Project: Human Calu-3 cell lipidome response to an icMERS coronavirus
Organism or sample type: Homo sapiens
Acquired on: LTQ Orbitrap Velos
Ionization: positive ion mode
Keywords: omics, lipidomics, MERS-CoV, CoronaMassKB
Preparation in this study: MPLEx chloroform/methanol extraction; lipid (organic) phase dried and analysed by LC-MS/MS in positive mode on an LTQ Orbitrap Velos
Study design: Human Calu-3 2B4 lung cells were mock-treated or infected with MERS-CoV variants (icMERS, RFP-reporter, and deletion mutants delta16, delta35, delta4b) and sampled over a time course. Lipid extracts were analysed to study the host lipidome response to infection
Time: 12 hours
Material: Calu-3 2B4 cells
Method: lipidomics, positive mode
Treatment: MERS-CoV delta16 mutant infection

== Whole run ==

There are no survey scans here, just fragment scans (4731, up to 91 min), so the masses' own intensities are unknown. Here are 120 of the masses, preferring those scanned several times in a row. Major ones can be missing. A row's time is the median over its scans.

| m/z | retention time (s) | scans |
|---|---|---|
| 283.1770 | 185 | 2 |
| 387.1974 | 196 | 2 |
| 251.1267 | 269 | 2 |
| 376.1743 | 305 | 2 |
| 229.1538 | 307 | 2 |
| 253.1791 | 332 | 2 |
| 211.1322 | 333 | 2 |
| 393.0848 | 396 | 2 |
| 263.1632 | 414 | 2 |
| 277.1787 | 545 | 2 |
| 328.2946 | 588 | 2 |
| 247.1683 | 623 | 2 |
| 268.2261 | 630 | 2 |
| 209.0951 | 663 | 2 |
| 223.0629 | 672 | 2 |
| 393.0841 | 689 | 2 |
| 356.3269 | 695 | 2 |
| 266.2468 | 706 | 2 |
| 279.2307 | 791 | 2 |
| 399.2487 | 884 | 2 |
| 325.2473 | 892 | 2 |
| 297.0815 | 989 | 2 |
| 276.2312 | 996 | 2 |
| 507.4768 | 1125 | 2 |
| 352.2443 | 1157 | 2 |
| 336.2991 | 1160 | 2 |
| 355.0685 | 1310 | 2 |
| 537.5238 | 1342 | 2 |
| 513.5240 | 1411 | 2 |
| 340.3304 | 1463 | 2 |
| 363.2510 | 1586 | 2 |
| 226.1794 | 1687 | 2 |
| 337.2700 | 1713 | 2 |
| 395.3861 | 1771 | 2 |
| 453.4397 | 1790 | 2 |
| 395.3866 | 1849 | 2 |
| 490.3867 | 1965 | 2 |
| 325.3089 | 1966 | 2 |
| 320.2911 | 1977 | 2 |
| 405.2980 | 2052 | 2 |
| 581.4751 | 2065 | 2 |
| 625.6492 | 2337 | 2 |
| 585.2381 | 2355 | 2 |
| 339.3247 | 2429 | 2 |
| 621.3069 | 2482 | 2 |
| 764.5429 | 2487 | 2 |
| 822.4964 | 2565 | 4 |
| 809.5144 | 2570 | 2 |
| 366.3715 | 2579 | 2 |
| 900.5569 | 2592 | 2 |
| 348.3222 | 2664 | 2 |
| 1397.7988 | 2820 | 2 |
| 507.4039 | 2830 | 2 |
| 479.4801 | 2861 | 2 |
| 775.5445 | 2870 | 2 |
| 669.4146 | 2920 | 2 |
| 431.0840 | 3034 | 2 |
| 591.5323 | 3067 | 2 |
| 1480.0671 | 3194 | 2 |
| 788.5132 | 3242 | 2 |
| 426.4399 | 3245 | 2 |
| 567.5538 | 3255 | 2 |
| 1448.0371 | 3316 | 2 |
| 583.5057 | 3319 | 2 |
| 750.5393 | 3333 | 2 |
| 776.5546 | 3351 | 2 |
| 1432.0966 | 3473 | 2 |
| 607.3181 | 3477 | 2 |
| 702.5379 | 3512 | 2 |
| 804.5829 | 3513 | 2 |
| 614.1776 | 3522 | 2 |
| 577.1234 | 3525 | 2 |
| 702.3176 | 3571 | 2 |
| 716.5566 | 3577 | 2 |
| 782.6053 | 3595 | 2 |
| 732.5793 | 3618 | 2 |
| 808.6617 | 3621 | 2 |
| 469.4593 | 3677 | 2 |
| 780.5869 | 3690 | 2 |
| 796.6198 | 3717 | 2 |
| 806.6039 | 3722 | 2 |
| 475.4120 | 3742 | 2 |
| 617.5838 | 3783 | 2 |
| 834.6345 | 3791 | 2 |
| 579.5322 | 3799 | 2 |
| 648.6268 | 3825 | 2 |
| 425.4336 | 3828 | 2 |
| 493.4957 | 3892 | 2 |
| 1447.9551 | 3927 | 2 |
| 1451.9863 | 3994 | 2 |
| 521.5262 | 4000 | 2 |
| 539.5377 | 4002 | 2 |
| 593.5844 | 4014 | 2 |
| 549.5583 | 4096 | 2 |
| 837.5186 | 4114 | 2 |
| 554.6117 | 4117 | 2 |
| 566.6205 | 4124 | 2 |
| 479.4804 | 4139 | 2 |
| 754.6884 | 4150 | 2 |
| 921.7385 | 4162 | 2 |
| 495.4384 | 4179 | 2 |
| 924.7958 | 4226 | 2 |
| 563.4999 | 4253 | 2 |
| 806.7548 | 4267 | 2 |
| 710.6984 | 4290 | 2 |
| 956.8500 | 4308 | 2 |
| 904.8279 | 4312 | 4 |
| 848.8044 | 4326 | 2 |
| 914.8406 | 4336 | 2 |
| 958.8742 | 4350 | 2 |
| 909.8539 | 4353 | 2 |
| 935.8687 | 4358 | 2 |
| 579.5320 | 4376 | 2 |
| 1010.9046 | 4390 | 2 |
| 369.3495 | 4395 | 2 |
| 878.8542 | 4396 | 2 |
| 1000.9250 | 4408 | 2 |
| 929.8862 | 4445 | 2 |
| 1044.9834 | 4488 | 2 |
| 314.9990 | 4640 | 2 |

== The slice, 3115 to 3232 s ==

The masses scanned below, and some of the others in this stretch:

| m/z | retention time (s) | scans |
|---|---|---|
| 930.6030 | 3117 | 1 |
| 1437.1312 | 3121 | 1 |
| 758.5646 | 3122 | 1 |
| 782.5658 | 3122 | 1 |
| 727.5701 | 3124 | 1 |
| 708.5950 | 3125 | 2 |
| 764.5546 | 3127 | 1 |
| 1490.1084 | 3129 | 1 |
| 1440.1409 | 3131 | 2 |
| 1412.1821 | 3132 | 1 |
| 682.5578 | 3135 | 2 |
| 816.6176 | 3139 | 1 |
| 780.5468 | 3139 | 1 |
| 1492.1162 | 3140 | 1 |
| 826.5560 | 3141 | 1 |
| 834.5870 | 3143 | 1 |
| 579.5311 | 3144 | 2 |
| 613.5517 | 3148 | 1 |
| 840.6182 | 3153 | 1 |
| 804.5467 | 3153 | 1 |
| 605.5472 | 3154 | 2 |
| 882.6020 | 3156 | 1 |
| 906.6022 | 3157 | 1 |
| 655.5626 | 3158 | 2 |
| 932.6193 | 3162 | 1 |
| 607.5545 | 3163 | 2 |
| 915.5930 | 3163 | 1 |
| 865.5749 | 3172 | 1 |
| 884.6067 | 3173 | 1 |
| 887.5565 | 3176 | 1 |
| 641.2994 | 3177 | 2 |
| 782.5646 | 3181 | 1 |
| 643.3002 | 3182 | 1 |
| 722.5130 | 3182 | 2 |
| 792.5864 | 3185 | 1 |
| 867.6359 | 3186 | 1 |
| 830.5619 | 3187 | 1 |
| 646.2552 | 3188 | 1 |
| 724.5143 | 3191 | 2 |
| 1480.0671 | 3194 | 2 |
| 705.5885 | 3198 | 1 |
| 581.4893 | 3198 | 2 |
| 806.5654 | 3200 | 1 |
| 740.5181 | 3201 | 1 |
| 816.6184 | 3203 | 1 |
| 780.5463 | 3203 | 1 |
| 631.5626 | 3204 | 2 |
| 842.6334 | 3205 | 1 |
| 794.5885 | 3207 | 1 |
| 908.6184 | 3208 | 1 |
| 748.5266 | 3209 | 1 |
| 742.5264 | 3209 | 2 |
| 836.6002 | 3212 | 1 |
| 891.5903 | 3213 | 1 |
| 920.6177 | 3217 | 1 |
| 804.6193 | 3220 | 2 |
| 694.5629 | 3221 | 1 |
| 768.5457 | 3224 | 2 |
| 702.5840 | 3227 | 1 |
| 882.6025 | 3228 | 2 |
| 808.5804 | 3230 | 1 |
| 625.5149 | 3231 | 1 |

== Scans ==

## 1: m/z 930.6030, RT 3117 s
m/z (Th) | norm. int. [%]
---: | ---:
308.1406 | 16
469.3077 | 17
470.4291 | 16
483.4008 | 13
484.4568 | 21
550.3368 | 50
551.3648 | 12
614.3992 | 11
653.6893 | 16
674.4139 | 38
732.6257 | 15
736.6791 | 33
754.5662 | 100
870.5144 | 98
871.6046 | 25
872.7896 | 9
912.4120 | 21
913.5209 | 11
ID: Best ion formula, uncertain: C49H89NO13P+.

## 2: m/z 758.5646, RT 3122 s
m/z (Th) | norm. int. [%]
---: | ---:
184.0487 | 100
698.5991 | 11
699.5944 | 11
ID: The ion is C42H81NO8P+. Class: Glycerophospholipids. This scan alone may not settle the call.

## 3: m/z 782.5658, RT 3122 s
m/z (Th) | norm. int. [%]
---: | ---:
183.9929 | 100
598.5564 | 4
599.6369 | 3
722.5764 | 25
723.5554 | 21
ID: Likely the lipid PC 36:4 (C44H80NO8P, [M+H]+). This scan alone may not settle the call.
Peak assignments:
  723.5554: C42H78NO6P+•
  598.5564: C40H72NO2+
  183.9929: C7H5O4P+•

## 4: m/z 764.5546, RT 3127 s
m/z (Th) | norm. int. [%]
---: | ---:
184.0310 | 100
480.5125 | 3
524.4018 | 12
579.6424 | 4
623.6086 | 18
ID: A weak lead: PC 36:4, C44H80NO8P, [M+H-H2O]+.

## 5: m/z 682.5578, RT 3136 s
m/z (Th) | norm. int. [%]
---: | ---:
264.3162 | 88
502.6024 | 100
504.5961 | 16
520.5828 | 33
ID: Likely inorganic or metal-containing ion.

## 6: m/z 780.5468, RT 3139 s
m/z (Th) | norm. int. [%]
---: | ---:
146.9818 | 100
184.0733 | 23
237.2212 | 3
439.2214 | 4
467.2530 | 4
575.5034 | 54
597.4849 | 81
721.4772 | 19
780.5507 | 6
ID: Ion C42H80NNaO8P+, likely [M+Na]+ of C42H80NO8P; structure open. Class: Glycerophospholipids.
Peak assignments:
  780.5507: C42H80NNaO8P+ (precursor)
  721.4772: C39H71NaO8P+
  575.5034: C37H67O4+
  467.2530: C23H41NaO6P+
  146.9818: C2H5NaO4P+

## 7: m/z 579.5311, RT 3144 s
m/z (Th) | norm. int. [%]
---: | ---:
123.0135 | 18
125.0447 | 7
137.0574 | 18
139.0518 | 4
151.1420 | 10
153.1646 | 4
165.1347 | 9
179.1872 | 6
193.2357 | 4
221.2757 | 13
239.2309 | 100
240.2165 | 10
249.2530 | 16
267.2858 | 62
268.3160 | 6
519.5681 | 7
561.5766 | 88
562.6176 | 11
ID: The ion is C37H71O4+. This scan alone may not settle the call.

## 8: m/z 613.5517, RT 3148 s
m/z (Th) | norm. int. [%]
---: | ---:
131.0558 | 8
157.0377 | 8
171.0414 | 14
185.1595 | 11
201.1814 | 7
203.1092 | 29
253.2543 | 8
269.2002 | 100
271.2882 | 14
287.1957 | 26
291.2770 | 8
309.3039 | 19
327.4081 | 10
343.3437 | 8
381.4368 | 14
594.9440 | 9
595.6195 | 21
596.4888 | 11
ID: Best ion formula, uncertain: C41H73O3+. This scan alone may not settle the call. Much of the strong signal is not assigned to this ion.

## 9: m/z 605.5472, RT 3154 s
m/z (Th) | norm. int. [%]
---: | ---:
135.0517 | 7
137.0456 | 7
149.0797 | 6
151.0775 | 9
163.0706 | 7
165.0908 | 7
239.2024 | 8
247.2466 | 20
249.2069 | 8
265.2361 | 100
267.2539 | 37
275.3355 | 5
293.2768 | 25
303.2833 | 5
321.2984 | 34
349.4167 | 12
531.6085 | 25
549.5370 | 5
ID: Best ion formula, uncertain: C39H73O4+. Much of the strong signal is not assigned to this ion.

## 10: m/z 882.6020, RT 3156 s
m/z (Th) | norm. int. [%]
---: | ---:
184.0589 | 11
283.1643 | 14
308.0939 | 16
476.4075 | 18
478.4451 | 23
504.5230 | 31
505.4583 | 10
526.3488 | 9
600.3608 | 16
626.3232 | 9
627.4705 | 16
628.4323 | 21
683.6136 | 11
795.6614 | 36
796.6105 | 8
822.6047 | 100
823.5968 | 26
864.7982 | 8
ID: Best ion formula, uncertain: C45H89NO13P+. This ion alone may not settle the call.

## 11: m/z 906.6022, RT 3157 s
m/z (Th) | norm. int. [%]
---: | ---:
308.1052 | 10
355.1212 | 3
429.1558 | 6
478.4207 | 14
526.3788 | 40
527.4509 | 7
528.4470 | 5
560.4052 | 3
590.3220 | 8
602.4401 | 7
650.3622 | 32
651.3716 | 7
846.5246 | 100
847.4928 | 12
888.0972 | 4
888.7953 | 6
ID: A weak lead: PI 38:3, C47H85O13P, [M+NH4]+. This scan alone may not settle the call.
Peak assignments:
  846.5246: C44H79O13P+•
  602.4401: C29H65NO9P+
  526.3788: C30H55O5P+•
  429.1558: C23H25O8+
  308.1052: C15H19NO4P+

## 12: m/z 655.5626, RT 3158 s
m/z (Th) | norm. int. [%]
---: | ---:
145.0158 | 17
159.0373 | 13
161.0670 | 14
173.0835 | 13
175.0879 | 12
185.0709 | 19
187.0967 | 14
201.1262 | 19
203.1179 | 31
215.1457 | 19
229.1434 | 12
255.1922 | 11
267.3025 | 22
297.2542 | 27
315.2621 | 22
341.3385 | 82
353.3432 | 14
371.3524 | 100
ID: The ion is C43H75O4+. This scan alone may not settle the call.

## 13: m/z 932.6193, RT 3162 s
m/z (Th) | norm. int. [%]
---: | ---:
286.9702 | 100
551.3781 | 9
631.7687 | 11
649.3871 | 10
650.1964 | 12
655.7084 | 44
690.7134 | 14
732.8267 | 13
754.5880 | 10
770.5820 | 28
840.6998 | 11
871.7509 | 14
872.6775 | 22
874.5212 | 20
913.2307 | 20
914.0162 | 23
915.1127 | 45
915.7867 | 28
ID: Best ion formula, uncertain: C49H91NO13P+. This scan alone may not settle the call. Much of the strong signal is not assigned to this ion.

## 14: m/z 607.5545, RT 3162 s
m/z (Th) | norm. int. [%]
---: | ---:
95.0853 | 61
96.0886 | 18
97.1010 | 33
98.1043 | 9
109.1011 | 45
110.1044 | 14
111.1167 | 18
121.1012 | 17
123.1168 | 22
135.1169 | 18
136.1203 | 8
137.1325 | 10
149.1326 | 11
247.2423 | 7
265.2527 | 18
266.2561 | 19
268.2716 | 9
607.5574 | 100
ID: Best ion formula, uncertain: C39H73O4+.

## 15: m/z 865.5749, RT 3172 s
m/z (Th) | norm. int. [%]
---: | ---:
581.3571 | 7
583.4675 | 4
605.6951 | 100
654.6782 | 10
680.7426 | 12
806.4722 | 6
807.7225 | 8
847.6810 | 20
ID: Best ion formula, uncertain: C45H86O13P+. This ion alone may not settle the call. Much of the strong signal is not assigned to this ion.

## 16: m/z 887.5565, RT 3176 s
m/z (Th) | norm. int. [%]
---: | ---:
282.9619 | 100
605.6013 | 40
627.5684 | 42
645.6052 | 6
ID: Likely the lipid PI 36:1 (C45H85O13P, [M+Na]+). This scan alone may not settle the call.

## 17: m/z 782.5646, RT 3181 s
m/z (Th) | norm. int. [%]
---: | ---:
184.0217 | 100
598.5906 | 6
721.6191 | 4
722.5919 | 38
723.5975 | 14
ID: Best ion formula, uncertain: C44H81NO8P+.

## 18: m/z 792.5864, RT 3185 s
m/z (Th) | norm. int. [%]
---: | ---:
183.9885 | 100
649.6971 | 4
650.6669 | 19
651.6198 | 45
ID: Best ion formula, uncertain: C46H83NO7P+. This scan alone may not settle the call.

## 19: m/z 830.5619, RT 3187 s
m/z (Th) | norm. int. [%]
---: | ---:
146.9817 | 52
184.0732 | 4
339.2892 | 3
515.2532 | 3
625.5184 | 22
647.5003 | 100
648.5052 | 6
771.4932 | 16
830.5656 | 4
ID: Ion C46H82NNaO8P+, likely [M+Na]+ of C46H82NO8P; structure open. Class: Glycerophospholipids.
Peak assignments:
  830.5656: C46H82NNaO8P+ (precursor)
  771.4932: C43H73NaO8P+
  146.9817: C2H5NaO4P+

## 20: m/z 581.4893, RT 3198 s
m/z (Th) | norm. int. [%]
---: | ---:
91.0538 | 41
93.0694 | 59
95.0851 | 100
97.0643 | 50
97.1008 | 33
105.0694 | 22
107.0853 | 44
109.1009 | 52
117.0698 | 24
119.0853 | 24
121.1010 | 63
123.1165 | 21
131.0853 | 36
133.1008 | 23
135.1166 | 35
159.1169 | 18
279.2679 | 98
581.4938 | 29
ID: Best ion formula, uncertain: C39H65O3+.
Peak assignments:
  581.4938: C39H65O3+ (precursor)
  279.2679: C19H35O+
  159.1169: C12H15+
  135.1166: C10H15+
  133.1008: C10H13+
  131.0853: C10H11+
  123.1165: C9H15+
  121.1010: C9H13+
  119.0853: C9H11+
  117.0698: C9H9+
  109.1009: C8H13+
  107.0853: C8H11+
  105.0694: C8H9+
  97.1008: C7H13+
  97.0643: C6H9O+
  95.0851: C7H11+
  93.0694: C7H9+
  91.0538: C7H7+

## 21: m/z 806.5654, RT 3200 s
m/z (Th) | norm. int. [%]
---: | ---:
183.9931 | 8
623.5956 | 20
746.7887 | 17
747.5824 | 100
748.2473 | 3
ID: Best ion formula, uncertain: C46H81NO8P+. This scan alone may not settle the call.

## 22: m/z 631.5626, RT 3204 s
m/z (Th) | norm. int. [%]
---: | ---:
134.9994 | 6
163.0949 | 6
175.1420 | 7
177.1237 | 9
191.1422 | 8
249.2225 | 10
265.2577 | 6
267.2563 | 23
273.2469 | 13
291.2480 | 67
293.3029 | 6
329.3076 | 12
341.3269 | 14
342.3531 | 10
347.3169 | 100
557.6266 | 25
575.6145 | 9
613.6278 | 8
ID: Best ion formula, uncertain: C41H75O4+.

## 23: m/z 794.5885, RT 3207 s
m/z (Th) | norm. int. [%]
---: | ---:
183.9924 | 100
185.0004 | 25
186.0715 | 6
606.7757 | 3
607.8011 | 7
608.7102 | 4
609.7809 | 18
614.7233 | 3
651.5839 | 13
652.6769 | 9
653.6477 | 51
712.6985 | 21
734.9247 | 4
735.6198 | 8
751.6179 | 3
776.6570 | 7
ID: Best ion formula, uncertain: C42H85NO10P+.
Peak assignments:
  651.5839: C41H80O3P+
  185.0004: C7H6O4P+
  183.9924: C7H5O4P+•

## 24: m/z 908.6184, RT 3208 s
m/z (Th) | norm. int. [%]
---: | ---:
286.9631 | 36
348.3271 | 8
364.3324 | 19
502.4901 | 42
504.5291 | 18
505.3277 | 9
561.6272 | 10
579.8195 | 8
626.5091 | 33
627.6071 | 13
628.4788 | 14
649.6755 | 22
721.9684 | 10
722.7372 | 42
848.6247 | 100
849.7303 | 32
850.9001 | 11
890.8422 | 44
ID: Best ion formula, uncertain: C47H91NO13P+.

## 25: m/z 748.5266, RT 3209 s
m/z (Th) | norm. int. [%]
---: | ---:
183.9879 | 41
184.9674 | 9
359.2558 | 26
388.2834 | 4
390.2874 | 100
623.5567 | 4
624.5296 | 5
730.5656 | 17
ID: Best ion formula, uncertain: C43H75NO7P+.
Peak assignments:
  388.2834: C24H38NO3+

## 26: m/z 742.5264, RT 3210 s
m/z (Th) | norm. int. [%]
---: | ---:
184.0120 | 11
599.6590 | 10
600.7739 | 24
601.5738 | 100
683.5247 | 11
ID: Best ion formula, uncertain: C41H75NO8P+. What was isolated is the M+2 isotope of that ion.

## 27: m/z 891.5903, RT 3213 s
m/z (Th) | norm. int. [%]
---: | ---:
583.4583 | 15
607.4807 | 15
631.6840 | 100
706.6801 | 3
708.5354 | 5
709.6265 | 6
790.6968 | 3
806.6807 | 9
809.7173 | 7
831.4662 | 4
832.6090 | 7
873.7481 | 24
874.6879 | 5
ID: Best ion formula, uncertain: C47H88O13P+. This ion alone may not settle the call. Much of the strong signal is not assigned to this ion.

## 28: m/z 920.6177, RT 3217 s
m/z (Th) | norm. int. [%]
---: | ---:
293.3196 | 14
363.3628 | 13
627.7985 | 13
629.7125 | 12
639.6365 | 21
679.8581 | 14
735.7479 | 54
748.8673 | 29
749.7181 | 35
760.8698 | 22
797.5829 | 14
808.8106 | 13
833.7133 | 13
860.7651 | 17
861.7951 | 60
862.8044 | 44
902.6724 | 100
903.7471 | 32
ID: Best ion formula, uncertain: C48H91NO13P+. Much of the strong signal is not assigned to this ion.

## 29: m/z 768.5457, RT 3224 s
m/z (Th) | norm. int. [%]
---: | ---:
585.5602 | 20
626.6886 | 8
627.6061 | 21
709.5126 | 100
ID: Best ion formula, uncertain: C41H80NNaO8P+. Class: Glycerophospholipids. This scan alone may not settle the call.
Peak assignments:
  709.5126: C39H75NaO7P+

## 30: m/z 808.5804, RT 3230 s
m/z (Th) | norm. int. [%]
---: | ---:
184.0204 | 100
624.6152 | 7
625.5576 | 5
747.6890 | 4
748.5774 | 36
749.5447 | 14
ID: Best ion formula, uncertain: C46H83NO8P+.

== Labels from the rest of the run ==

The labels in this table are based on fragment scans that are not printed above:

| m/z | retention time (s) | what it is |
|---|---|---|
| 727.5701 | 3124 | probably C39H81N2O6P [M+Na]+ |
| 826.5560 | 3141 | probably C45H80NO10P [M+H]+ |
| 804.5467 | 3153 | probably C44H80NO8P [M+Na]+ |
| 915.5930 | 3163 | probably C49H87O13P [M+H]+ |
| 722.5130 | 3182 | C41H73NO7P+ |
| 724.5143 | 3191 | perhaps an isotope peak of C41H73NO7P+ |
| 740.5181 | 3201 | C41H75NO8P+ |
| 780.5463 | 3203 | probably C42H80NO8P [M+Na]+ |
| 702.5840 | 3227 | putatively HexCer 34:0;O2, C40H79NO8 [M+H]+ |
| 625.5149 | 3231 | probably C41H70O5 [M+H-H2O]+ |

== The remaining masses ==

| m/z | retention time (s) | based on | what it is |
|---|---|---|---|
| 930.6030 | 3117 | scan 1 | tentatively C49H89NO13P+ |
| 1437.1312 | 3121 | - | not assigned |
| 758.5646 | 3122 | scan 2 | probably C42H81NO8P+ |
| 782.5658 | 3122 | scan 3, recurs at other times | likely PC 36:4, C44H80NO8P [M+H]+ (perhaps background, or a peak's tail) |
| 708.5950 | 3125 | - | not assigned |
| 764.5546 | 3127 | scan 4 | tentatively PC 36:4, C44H80NO8P [M+H-H2O]+ |
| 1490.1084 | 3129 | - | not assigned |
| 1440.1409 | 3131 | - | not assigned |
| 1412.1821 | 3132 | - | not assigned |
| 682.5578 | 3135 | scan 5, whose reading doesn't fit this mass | not assigned |
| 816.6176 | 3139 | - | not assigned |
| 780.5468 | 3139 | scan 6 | probably C42H80NO8P [M+Na]+ |
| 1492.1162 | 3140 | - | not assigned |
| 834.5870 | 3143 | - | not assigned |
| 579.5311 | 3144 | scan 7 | probably C37H71O4+ |
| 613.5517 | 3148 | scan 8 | tentatively C41H73O3+ (the spectrum may be mixed) |
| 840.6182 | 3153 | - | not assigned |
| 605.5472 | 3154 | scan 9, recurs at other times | tentatively C39H73O4+ (the spectrum may be mixed) (perhaps background, or a peak's tail) |
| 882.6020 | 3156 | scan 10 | tentatively C45H89NO13P+ |
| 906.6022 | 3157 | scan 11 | tentatively PI 38:3, C47H85O13P [M+NH4]+ |
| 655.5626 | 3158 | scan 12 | probably C43H75O4+ |
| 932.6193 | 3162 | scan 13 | tentatively C49H91NO13P+ (the spectrum may be mixed) |
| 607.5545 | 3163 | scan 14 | perhaps an isotope peak of C39H73O4+ |
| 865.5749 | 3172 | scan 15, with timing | probably [M+H]+ of the molecule that gives 887.5565 (likely PI 36:1) |
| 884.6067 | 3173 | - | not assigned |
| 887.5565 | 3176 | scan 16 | likely PI 36:1, C45H85O13P [M+Na]+ |
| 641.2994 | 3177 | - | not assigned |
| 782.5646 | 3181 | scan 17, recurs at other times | tentatively C44H81NO8P+ (perhaps background, or a peak's tail) |
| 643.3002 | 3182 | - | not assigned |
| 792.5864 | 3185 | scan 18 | tentatively C46H83NO7P+ |
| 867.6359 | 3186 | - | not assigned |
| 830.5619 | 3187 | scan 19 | probably C46H82NO8P [M+Na]+ |
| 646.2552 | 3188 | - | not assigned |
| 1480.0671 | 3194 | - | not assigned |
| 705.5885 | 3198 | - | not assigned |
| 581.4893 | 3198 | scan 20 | tentatively C39H65O3+ |
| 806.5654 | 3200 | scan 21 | tentatively C46H81NO8P+ |
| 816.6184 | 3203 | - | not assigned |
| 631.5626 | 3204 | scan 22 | tentatively C41H75O4+ |
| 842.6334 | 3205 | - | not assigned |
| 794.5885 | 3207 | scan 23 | tentatively C42H85NO10P+ |
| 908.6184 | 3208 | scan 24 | tentatively C47H91NO13P+ |
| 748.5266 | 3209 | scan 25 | tentatively C43H75NO7P+ |
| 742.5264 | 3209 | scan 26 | perhaps an isotope peak of C41H75NO8P+ |
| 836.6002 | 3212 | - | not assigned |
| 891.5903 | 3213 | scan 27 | tentatively C47H88O13P+ (the spectrum may be mixed) |
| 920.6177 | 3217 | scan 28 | tentatively C48H91NO13P+ (the spectrum may be mixed) |
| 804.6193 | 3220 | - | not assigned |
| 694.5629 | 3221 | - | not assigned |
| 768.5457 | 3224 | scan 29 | tentatively C41H80NNaO8P+ |
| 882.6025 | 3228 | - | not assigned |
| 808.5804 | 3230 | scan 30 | tentatively C46H83NO8P+ |

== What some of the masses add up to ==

- At 3176 s, 2 masses probably come from one molecule, likely PI 36:1 (C45H85O13P): 887.5565 [M+Na]+ and 865.5749 [M+H]+.